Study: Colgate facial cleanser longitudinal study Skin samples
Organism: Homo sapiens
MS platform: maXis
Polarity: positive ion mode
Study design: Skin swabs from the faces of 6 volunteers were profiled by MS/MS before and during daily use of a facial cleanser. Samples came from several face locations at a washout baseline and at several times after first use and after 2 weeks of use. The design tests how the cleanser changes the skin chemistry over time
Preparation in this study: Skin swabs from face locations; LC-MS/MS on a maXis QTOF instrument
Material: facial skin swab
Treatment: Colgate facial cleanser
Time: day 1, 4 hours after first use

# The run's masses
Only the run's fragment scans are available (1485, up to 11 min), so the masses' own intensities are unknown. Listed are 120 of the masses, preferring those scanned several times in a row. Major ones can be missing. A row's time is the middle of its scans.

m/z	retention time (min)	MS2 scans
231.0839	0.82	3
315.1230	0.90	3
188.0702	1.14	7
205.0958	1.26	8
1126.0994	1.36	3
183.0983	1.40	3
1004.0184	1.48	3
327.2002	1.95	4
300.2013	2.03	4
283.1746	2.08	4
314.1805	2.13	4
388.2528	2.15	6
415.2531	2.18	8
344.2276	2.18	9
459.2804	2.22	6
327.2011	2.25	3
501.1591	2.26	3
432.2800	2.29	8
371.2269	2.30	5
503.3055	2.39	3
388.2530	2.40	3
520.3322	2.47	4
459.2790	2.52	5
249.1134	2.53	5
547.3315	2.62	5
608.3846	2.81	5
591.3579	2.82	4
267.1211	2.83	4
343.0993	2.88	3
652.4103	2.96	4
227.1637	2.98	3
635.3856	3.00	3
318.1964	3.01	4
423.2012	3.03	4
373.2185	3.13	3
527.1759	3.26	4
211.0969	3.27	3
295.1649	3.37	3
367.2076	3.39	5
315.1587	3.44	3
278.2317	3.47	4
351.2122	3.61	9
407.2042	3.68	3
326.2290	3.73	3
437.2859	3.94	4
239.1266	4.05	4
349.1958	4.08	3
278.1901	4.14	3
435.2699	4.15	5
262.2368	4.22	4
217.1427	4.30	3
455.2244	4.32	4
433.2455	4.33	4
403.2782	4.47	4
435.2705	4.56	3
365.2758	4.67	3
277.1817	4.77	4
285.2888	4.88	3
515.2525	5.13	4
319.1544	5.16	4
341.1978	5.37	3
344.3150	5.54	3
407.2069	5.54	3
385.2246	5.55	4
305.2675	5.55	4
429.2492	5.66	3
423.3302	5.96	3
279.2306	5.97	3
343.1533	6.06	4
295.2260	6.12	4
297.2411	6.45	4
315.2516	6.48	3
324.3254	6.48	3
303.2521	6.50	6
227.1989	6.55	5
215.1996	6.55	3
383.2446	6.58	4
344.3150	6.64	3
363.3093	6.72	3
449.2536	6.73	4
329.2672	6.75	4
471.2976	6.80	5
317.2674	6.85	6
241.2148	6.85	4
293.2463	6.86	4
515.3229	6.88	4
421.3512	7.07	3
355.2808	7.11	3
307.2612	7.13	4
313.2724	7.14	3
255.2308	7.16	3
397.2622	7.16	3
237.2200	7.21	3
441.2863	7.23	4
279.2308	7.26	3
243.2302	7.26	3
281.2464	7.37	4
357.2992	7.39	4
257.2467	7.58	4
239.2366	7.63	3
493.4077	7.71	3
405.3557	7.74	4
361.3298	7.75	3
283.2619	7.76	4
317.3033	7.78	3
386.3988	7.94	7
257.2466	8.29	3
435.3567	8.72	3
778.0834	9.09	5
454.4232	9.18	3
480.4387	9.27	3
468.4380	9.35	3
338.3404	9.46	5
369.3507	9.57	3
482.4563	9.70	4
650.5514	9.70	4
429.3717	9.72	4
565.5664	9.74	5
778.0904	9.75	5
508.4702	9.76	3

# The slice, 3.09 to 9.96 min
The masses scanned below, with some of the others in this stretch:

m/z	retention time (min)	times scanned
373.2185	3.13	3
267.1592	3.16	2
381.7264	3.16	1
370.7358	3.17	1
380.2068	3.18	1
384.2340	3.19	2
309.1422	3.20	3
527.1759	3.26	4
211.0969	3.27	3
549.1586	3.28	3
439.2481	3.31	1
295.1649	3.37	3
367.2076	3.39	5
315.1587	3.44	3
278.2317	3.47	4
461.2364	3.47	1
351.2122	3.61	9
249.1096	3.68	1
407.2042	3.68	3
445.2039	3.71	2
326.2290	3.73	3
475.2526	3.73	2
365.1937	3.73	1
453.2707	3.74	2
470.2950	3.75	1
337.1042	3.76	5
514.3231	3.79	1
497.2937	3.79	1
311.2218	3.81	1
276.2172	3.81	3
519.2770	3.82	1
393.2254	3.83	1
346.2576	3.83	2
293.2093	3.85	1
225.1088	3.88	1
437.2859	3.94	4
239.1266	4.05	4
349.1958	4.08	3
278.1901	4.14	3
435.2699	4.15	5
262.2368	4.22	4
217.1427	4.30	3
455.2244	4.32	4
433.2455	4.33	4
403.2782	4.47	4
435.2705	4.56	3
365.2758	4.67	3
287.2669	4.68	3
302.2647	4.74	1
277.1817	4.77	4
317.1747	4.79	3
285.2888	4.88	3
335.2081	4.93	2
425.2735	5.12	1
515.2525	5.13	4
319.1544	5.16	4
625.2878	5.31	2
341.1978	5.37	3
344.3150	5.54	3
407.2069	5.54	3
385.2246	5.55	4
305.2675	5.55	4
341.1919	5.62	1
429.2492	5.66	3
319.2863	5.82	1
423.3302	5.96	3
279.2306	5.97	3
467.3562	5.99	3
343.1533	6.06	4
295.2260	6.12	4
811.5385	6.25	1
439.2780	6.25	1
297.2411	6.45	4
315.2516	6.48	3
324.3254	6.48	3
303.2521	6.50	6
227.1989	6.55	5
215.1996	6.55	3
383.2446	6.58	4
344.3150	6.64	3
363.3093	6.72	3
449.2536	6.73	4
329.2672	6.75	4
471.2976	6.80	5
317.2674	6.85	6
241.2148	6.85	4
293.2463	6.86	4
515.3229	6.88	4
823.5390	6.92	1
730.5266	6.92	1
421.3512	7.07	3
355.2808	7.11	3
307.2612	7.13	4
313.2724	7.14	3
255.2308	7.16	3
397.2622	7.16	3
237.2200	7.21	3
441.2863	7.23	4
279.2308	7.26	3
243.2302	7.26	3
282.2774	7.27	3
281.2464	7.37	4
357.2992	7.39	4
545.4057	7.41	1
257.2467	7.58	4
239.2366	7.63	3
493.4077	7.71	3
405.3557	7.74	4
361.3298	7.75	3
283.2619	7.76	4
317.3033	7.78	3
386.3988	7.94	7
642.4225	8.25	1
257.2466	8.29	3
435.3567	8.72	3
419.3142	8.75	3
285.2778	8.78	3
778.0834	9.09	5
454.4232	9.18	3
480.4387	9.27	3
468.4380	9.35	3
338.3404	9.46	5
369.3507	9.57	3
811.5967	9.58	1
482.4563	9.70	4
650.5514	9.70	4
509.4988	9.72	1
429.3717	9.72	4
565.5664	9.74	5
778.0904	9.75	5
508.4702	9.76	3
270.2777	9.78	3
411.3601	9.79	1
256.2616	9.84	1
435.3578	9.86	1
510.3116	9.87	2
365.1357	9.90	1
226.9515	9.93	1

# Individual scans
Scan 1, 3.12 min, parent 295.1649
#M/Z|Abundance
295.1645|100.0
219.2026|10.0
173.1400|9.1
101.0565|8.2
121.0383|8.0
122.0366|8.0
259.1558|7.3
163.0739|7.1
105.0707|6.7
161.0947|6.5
Tentative composition C15H23N2O4+. This scan alone may not settle the call.
Assigned peaks:
- 105.0707: C8H9+
- 121.0383: C6H5N2O+
- 161.0947: C11H13O+
- 163.0739: C10H11O2+
- 295.1645: precursor

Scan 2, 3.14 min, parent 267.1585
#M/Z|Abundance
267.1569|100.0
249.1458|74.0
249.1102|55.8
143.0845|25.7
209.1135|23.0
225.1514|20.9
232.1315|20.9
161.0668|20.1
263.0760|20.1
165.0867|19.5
Composition C15H23O4+; not identified further. Much of the strong signal is not assigned to this ion.

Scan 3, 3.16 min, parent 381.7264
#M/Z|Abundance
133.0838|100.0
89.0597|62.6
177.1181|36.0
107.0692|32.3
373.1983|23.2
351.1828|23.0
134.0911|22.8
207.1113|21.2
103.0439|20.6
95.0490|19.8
Small ions: 107.0692 C4H11O3+, 89.0597 C4H9O2+. Possible markers: 89.0597 (polyethylene glycol unit). Formula: undetermined. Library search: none.

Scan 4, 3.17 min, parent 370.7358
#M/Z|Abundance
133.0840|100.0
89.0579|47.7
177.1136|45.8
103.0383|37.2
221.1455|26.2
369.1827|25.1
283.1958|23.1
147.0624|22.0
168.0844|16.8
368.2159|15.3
Small ions: 103.0383 C4H7O3+. Formula: undetermined. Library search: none.

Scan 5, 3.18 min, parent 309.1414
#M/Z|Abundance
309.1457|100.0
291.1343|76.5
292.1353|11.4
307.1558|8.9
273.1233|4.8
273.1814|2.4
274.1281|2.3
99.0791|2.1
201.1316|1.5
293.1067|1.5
Ion C15H21N2O5+, likely [M+H]+ of C15H20N2O5; structure open.
Assigned peaks:
- 273.1233: C15H17N2O3+ loss of 2 H2O
- 291.1343: C15H19N2O4+ loss of H2O
- 309.1457: precursor

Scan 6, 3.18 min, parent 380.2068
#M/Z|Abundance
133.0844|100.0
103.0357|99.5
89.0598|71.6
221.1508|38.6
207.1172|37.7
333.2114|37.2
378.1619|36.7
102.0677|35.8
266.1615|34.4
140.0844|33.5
Tentative composition C20H30NO6+. This scan alone may not settle the call. Much of the strong signal is not assigned to this ion.

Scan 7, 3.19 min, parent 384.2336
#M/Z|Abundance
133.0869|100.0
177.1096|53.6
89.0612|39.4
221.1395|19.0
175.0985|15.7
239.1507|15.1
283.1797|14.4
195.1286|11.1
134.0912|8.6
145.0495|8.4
Tentative composition C18H35NNaO6+. This ion alone may not settle the call.
Assigned peaks:
- 133.0869: C6H13O3+
- 145.0495: C6H9O4+
- 221.1395: C10H21O5+

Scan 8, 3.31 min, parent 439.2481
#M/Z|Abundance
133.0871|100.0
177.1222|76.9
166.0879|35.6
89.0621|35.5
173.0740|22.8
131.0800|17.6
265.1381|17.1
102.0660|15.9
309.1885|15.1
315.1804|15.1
Small ions: 131.0800 C5H11N2O2+. Formula: undetermined. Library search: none.

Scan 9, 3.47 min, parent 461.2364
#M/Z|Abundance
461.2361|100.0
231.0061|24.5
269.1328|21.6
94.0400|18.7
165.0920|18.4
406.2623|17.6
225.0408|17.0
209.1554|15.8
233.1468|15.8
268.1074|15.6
Small ions: 165.0920 C10H13O2+. Formula: undetermined. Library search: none.

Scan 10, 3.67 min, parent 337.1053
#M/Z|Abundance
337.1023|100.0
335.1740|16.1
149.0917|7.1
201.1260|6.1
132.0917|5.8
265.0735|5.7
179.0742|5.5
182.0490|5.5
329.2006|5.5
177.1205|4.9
Tentative composition C18H18NaO5+. This ion alone may not settle the call.

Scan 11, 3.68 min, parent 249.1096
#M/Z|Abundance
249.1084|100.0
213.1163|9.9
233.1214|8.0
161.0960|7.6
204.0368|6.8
Tentative composition C12H18NaO4+.

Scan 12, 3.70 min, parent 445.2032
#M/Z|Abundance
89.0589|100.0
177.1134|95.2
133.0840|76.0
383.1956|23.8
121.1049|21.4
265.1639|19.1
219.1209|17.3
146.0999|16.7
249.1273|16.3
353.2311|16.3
Small ions: 89.0589 C4H9O2+. Possible markers: 89.0589 (polyethylene glycol unit). Formula: undetermined. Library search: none.

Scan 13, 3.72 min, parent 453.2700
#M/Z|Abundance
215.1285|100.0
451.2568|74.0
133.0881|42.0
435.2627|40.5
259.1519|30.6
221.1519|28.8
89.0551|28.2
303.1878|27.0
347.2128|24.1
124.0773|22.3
Tentative composition C21H41O10+. This scan alone may not settle the call.

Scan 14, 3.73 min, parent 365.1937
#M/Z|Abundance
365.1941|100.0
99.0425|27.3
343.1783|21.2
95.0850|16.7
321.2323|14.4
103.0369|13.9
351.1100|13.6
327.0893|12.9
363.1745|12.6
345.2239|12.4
Tentative composition C20H29O6+. This scan alone may not settle the call.

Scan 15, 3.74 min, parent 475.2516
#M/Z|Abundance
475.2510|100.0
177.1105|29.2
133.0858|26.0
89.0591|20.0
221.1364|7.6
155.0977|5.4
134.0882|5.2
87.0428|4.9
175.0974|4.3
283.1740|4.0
Ion C21H40NaO10+, likely [M+Na]+ of C21H40O10; structure open. This ion alone may not settle the call.
Assigned peaks:
- 87.0428: C4H7O2+
- 89.0591: C4H9O2+
- 133.0858: C6H13O3+
- 175.0974: C8H15O4+
- 177.1105: C8H17O4+
- 221.1364: C10H21O5+
- 283.1740: C12H27O7+
- 475.2510: precursor

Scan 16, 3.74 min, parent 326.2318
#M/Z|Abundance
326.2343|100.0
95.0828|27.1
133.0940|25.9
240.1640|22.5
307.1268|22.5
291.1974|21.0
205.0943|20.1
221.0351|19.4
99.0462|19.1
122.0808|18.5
Tentative composition C18H32NO4+. Much of the strong signal is not assigned to this ion.

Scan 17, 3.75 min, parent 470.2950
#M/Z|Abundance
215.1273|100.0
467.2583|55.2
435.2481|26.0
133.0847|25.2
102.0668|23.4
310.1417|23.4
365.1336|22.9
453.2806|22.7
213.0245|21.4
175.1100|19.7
Appears at about the same time as scan 15, and the two masses fit one molecule, C21H40O10, as [M+Na]+ there and [M+NH4]+ here. The ion is then C21H44NO10+.

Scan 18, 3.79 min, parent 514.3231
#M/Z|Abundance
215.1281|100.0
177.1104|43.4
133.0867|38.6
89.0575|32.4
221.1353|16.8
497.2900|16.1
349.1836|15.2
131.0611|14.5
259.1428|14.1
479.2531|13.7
Ion C23H48NO11+, likely [M+NH4]+ of C23H44O11; structure open. This scan alone may not settle the call.
Assigned peaks:
- 133.0867: C6H13O3+
- 177.1104: C8H17O4+
- 215.1281: C11H19O4+
Structure candidates for C23H44O11 [M+NH4]+, most likely first:
- O=C(O)CCCCCCCC(=O)OCCOCCOCCOCCOCCOCCOCCO (in silico), p=0.15
- not listed, p=0.85

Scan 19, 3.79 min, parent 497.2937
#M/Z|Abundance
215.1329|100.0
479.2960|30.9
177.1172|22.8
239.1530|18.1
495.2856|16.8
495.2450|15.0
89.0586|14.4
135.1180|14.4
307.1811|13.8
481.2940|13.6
Appears at about the same time as scan 18, and together they fit one molecule, C23H44O11, as [M+NH4]+ there and [M+H]+ here. The ion is then C23H45O11+.

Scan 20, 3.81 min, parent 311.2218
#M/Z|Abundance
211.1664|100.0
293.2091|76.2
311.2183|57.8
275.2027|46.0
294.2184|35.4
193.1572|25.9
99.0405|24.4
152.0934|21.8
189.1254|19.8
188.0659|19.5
Tentative composition C18H31O4+. Much of the strong signal is not assigned to this ion.

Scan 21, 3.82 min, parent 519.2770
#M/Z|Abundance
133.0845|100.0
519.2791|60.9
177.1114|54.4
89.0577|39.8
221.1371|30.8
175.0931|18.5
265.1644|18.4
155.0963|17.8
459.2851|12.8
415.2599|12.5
Comes out with scan 18, and together they fit one molecule, C23H44O11, as [M+NH4]+ there and [M+Na]+ here. Without that clue: Tentative composition C25H43O11+.
Assigned peaks:
- 133.0845: C6H13O3+
- 177.1114: C8H17O4+
- 221.1371: C10H21O5+
- 265.1644: C12H25O6+
- 519.2791: precursor
Structure candidates for C25H42O11 [M+H]+, most likely first:
- O=Cc1ccc(OCCOCCOCCOCCOCCOCCOCCOCCOCCO)cc1, p=0.13
- not listed, p=0.87

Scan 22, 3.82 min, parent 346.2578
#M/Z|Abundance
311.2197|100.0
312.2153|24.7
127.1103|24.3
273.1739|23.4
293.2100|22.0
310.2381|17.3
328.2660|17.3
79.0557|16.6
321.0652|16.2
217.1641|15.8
Tentative composition C18H36NO5+.

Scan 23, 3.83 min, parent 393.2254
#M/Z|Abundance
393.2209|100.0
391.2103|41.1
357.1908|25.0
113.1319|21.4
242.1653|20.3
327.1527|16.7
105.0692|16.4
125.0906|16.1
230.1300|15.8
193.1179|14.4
Tentative composition C20H34NaO6+. This scan alone may not settle the call.

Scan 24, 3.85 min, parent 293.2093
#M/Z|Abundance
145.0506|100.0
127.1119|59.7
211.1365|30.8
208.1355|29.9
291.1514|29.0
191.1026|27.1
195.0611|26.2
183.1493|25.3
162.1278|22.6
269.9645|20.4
Tentative composition C18H29O3+. This scan alone may not settle the call. Much of the strong signal is not assigned to this ion.

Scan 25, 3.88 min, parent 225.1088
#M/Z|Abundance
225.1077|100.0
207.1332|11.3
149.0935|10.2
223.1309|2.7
Composition C10H18NaO4+; not identified further. This ion alone may not settle the call.

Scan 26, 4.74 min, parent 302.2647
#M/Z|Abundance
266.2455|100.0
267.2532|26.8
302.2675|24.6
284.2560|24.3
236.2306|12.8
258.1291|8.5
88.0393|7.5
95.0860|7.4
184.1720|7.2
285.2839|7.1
Neutral losses: H2O to 284.2560. Small ions: 95.0860 C7H11+, 88.0393 C3H6NO2+. Formula: undetermined. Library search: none.

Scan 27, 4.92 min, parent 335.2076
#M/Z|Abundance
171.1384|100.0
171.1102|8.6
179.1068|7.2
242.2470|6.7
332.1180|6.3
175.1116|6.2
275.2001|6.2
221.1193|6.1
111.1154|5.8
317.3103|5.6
Small ions: 111.1154 C8H15+. Tentative formulas, best first: C17H27N4O3+ 0.10. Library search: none.

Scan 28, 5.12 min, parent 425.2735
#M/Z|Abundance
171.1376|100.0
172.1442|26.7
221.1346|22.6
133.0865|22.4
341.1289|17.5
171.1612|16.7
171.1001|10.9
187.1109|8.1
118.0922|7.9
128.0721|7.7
Formula: undetermined. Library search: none.

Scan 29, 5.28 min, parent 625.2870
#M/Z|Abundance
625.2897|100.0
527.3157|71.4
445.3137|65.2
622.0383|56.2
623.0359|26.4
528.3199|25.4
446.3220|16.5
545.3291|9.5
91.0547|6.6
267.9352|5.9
Neutral losses: SO3 to 545.3291. Small ions: 91.0547 C7H7+. Formula: undetermined. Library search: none.

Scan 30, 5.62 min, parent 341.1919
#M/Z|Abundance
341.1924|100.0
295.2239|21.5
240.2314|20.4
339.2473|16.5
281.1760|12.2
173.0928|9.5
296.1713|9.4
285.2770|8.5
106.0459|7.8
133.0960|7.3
Neutral losses: CH3NO to 296.1713. Small ions: 133.0960 C5H13N2O2+. Formula: undetermined. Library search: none.

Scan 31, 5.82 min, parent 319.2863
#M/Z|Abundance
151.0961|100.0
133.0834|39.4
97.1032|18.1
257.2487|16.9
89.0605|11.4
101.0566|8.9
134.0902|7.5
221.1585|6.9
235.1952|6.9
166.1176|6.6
Ion C18H39O4+, likely [M+H]+ of C18H38O4; structure open. This scan alone may not settle the call.
Assigned peaks:
- 151.0961: C6H15O4+
- 257.2487: C16H33O2+ loss of C2H6O2
Structure candidates for C18H38O4 [M+H]+, most likely first:
- Triethylene Glycol Monododecyl Ether, CCCCCCCCCCCCOCCOCCOCCO, p=0.31
- not listed, p=0.69

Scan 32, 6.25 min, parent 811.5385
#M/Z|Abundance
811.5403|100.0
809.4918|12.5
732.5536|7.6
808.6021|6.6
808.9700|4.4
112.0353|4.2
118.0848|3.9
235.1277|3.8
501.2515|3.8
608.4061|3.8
Small ions: 118.0848 C5H12NO2+. Formula: undetermined. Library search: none.

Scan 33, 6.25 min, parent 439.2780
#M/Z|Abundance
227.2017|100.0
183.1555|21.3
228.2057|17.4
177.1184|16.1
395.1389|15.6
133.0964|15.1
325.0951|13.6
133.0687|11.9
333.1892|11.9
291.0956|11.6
Small ions: 133.0964 C5H13N2O2+. Formula: undetermined. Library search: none.

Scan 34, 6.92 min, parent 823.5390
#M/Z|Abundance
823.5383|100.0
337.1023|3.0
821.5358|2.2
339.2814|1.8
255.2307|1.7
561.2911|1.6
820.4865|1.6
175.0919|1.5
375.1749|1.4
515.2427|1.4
Tentative composition C40H80NaO15+. This ion alone may not settle the call.

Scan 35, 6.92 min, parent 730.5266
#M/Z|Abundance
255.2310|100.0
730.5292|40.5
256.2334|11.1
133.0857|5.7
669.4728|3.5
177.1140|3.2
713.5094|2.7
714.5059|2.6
[M+NH4]+ of C36H72O13; probably CCCCCCCCCCCCCC(=O)OCCOCCOCCOCCOCCOCCOCCOCCOCCOCCOCCO or a near isomer. Likely class: Fatty Acyls.
Assigned peaks:
- 133.0857: C6H13O3+
- 255.2310: C16H31O2+
- 730.5292: precursor

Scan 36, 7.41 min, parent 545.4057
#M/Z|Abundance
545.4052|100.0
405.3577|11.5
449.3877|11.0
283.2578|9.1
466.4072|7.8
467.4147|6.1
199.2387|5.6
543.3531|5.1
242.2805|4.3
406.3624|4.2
Tentative composition C28H58NaO8+. This ion alone may not settle the call.

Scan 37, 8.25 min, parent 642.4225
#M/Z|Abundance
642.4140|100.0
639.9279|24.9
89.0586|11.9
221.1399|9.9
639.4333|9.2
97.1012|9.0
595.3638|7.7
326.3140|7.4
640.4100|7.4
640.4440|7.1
Small ions: 97.1012 C7H13+, 89.0586 C4H9O2+. Possible markers: 89.0586 (polyethylene glycol unit). Formula: undetermined. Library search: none.

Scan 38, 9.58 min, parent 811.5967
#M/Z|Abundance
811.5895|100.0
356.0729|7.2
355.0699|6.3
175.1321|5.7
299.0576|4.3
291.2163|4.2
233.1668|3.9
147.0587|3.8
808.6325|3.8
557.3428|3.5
Formula: undetermined. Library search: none.

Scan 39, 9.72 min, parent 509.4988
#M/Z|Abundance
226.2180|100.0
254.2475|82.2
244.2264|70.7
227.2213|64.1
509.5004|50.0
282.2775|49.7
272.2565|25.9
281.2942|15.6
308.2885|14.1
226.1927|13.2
Tentative composition C32H65N2O2+. This scan alone may not settle the call.
Assigned peaks:
- 226.2180: C14H28NO+
- 244.2264: C14H30NO2+
- 254.2475: C16H32NO+
- 272.2565: C16H34NO2+
- 281.2942: C18H37N2+
- 282.2775: C18H36NO+
- 509.5004: precursor

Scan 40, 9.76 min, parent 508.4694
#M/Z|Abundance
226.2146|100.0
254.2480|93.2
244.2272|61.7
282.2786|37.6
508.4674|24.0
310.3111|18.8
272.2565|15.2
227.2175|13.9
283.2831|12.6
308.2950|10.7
Likely the lipid Cer 32:2;O2 (C32H61NO3, [M+H]+).
Assigned peaks:
- 226.2146: C14H28NO+
- 244.2272: C14H30NO2+
- 254.2480: C16H32NO+
- 272.2565: C16H34NO2+
- 282.2786: C18H36NO+
- 308.2950: C20H38NO+
- 310.3111: C20H40NO+
- 508.4674: precursor

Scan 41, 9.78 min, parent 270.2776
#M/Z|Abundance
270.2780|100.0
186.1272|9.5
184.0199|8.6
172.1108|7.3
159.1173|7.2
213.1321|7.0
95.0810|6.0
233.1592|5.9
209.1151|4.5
Tentative composition C17H36NO+. This scan alone may not settle the call.

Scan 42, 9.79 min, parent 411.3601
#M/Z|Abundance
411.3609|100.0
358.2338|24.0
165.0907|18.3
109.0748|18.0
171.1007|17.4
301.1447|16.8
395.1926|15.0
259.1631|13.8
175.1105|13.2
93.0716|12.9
Tentative composition C29H47O+. This ion alone may not settle the call. Much of the strong signal is not assigned to this ion.

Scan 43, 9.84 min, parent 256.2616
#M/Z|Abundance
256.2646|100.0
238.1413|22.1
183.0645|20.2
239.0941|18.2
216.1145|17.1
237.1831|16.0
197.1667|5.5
Tentative composition C16H34NO+. This scan alone may not settle the call.

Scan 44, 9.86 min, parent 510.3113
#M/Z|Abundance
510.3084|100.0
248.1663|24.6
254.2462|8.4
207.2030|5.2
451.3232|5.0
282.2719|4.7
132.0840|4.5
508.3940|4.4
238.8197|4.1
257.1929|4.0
Tentative composition C33H40N3O2+. This scan alone may not settle the call.

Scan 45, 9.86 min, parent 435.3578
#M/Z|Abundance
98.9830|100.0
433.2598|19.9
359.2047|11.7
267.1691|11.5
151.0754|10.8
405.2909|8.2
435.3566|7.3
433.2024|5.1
Ion C24H52O4P+, likely [M+H]+ of C24H51O4P; structure open. Likely class: Organic phosphoric acids and derivatives. This scan alone may not settle the call.
Assigned peaks:
- 98.9830: H4O4P+
- 435.3566: precursor
Structure candidates for C24H51O4P [M+H]+, most likely first:
- Tris(2-ethylhexyl)phosphate, CCCCC(CC)COP(=O)(OCC(CC)CCCC)OCC(CC)CCCC, p=0.35
- didodecyl hydrogen phosphate, CCCCCCCCCCCCOP(=O)(O)OCCCCCCCCCCCC, p=0.06
- trioctyl phosphate, CCCCCCCCOP(=O)(OCCCCCCCC)OCCCCCCCC, p=0.04
- not listed, p=0.55

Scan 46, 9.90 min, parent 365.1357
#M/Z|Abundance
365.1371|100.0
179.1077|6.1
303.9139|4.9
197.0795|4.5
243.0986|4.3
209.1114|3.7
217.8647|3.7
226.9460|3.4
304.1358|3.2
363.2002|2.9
Tentative composition C20H22NaO5+.

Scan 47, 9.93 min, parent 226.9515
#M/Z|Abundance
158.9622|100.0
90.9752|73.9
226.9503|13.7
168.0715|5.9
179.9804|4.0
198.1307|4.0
Likely salt cluster ion. This scan alone may not settle the call.

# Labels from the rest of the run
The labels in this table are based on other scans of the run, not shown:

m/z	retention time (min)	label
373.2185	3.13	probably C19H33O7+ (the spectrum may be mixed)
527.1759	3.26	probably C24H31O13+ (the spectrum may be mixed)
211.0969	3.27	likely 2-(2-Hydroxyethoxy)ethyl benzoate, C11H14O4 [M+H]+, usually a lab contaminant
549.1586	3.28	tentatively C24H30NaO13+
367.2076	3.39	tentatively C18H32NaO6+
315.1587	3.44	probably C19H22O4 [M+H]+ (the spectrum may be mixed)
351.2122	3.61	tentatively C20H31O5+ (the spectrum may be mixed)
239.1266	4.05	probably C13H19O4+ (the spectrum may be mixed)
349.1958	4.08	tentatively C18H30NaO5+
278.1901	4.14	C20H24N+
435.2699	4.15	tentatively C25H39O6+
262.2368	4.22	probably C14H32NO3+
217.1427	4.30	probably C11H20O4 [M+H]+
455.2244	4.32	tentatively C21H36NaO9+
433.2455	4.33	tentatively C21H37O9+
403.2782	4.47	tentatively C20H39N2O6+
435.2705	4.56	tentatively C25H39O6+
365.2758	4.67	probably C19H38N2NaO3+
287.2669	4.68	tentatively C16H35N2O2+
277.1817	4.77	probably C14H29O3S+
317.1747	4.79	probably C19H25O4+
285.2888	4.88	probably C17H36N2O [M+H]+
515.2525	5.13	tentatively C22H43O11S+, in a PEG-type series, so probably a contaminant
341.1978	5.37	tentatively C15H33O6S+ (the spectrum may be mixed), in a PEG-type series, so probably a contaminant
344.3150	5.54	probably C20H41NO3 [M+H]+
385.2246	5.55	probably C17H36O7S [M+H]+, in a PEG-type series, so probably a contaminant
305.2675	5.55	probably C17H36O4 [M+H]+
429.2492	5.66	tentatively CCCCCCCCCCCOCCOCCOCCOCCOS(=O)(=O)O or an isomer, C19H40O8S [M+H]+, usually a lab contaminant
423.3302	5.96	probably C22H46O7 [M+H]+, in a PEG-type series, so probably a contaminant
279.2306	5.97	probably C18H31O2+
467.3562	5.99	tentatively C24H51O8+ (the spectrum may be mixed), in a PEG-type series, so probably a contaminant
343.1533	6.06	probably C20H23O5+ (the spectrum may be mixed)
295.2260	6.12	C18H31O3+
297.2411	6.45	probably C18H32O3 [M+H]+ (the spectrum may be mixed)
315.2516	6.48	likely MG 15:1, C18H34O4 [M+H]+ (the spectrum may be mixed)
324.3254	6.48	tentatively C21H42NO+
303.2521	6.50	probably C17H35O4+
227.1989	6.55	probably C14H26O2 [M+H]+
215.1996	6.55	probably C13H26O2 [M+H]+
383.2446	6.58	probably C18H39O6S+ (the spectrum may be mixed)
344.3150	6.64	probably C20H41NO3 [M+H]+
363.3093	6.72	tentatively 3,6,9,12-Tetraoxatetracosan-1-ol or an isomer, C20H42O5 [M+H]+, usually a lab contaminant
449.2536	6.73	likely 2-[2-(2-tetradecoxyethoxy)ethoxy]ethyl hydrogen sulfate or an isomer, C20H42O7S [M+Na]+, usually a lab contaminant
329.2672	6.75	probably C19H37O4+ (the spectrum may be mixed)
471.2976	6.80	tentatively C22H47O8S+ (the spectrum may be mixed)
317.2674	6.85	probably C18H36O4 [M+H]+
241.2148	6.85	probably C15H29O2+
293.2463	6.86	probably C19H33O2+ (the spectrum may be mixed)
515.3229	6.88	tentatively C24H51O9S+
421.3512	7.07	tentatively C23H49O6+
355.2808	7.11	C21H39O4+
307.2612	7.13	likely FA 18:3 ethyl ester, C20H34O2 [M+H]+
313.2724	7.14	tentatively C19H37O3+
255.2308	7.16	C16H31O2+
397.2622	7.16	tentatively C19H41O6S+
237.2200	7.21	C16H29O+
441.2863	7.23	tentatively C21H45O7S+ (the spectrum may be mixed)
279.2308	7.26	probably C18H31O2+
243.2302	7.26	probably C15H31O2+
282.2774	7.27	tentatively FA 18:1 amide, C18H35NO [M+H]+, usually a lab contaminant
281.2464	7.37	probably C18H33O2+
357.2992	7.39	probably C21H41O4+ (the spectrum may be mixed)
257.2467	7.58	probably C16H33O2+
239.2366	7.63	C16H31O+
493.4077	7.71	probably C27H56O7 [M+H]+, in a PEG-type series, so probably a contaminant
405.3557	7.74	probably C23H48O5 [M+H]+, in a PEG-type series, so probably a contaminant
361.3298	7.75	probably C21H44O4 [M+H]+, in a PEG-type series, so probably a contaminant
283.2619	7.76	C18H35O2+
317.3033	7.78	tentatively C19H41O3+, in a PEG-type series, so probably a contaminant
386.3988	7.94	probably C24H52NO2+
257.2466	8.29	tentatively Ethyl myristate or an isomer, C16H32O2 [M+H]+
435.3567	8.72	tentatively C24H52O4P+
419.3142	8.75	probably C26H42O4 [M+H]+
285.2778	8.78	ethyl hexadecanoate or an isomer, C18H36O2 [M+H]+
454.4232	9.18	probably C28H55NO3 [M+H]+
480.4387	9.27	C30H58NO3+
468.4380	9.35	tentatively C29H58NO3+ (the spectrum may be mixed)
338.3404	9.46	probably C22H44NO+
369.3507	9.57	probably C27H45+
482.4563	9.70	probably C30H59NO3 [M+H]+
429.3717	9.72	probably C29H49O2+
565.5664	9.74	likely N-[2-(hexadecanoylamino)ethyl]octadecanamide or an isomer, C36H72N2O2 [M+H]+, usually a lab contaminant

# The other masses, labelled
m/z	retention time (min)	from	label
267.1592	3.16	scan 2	probably C15H23O4+ (the spectrum may be mixed)
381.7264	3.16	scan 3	not assigned
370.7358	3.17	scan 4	not assigned
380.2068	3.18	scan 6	tentatively C20H30NO6+ (the spectrum may be mixed)
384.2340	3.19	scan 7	tentatively C18H35NNaO6+, in a PEG-type series, so probably a contaminant
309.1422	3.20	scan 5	probably C15H20N2O5 [M+H]+
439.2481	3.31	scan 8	not assigned
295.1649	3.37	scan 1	tentatively C15H23N2O4+
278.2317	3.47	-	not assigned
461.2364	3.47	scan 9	not assigned
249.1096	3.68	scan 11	tentatively C12H18NaO4+
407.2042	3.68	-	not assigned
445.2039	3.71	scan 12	not assigned
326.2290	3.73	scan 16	tentatively C18H32NO4+ (the spectrum may be mixed)
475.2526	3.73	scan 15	probably C21H40O10 [M+Na]+, in a PEG-type series, so probably a contaminant
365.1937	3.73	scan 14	tentatively C20H29O6+
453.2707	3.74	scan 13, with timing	probably [M+H]+ of the molecule that gives 475.2526 (C21H40O10), in a PEG-type series, so probably a contaminant
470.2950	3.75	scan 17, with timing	probably [M+NH4]+ of the molecule that gives 475.2526 (C21H40O10), in a PEG-type series, so probably a contaminant
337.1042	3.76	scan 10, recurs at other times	tentatively C18H18NaO5+ (perhaps background, or a peak's tail)
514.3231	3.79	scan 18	probably C23H44O11 [M+NH4]+
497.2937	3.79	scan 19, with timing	probably [M+H]+ of the molecule that gives 514.3231 (C23H44O11)
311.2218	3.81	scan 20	tentatively C18H31O4+ (the spectrum may be mixed)
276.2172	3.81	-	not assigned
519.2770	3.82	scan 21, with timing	tentatively C25H43O11+, though it may just be [M+Na]+ of the molecule that gives 514.3231 (C23H44O11)
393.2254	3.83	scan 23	tentatively C20H34NaO6+
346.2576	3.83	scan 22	tentatively C18H36NO5+
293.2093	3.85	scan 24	tentatively C18H29O3+ (the spectrum may be mixed)
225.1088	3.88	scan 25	probably C10H18NaO4+
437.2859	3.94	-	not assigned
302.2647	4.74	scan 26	not assigned
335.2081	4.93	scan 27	not assigned
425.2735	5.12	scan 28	not assigned
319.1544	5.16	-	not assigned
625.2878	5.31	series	likely an ethoxylated polymer, one of a series 44.026 Da apart in neutral mass
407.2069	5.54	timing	probably [M+Na]+ of the molecule that gives 385.2246 (C17H36O7S), in a PEG-type series, so probably a contaminant
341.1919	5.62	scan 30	not assigned
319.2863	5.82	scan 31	probably C18H38O4 [M+H]+
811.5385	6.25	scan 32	not assigned
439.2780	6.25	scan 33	not assigned
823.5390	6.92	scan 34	tentatively C40H80NaO15+
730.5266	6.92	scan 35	likely CCCCCCCCCCCCCC(=O)OCCOCCOCCOCCOCCOCCOCCOCCOCCOCCOCCO or an isomer, C36H72O13 [M+NH4]+, usually a lab contaminant
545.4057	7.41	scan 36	tentatively C28H58NaO8+
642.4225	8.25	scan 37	not assigned
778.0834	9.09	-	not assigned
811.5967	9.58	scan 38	not assigned
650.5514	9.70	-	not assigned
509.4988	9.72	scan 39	tentatively C32H65N2O2+
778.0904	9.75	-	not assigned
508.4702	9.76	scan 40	likely Cer 32:2;O2, C32H61NO3 [M+H]+
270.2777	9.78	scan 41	tentatively C17H36NO+
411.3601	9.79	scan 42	tentatively C29H47O+ (the spectrum may be mixed)
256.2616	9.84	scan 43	tentatively C16H34NO+
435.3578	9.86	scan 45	probably C24H51O4P [M+H]+
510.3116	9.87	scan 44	tentatively C33H40N3O2+
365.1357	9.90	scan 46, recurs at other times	tentatively C20H22NaO5+ (perhaps background, or a peak's tail)
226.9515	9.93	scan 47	probably a salt cluster ion

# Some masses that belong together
- At 3.73 min, 3 masses probably come from one molecule, C21H40O10, in a PEG-type series, so probably a contaminant: 475.2526 [M+Na]+, 453.2707 [M+H]+ and 470.2950 [M+NH4]+.
- At 3.79 min, 2 masses probably come from one molecule, C23H44O11: 514.3231 [M+NH4]+ and 497.2937 [M+H]+.
- At 5.55 min, 2 masses probably come from one molecule, C17H36O7S, in a PEG-type series, so probably a contaminant: 385.2246 [M+H]+ and 407.2069 [M+Na]+.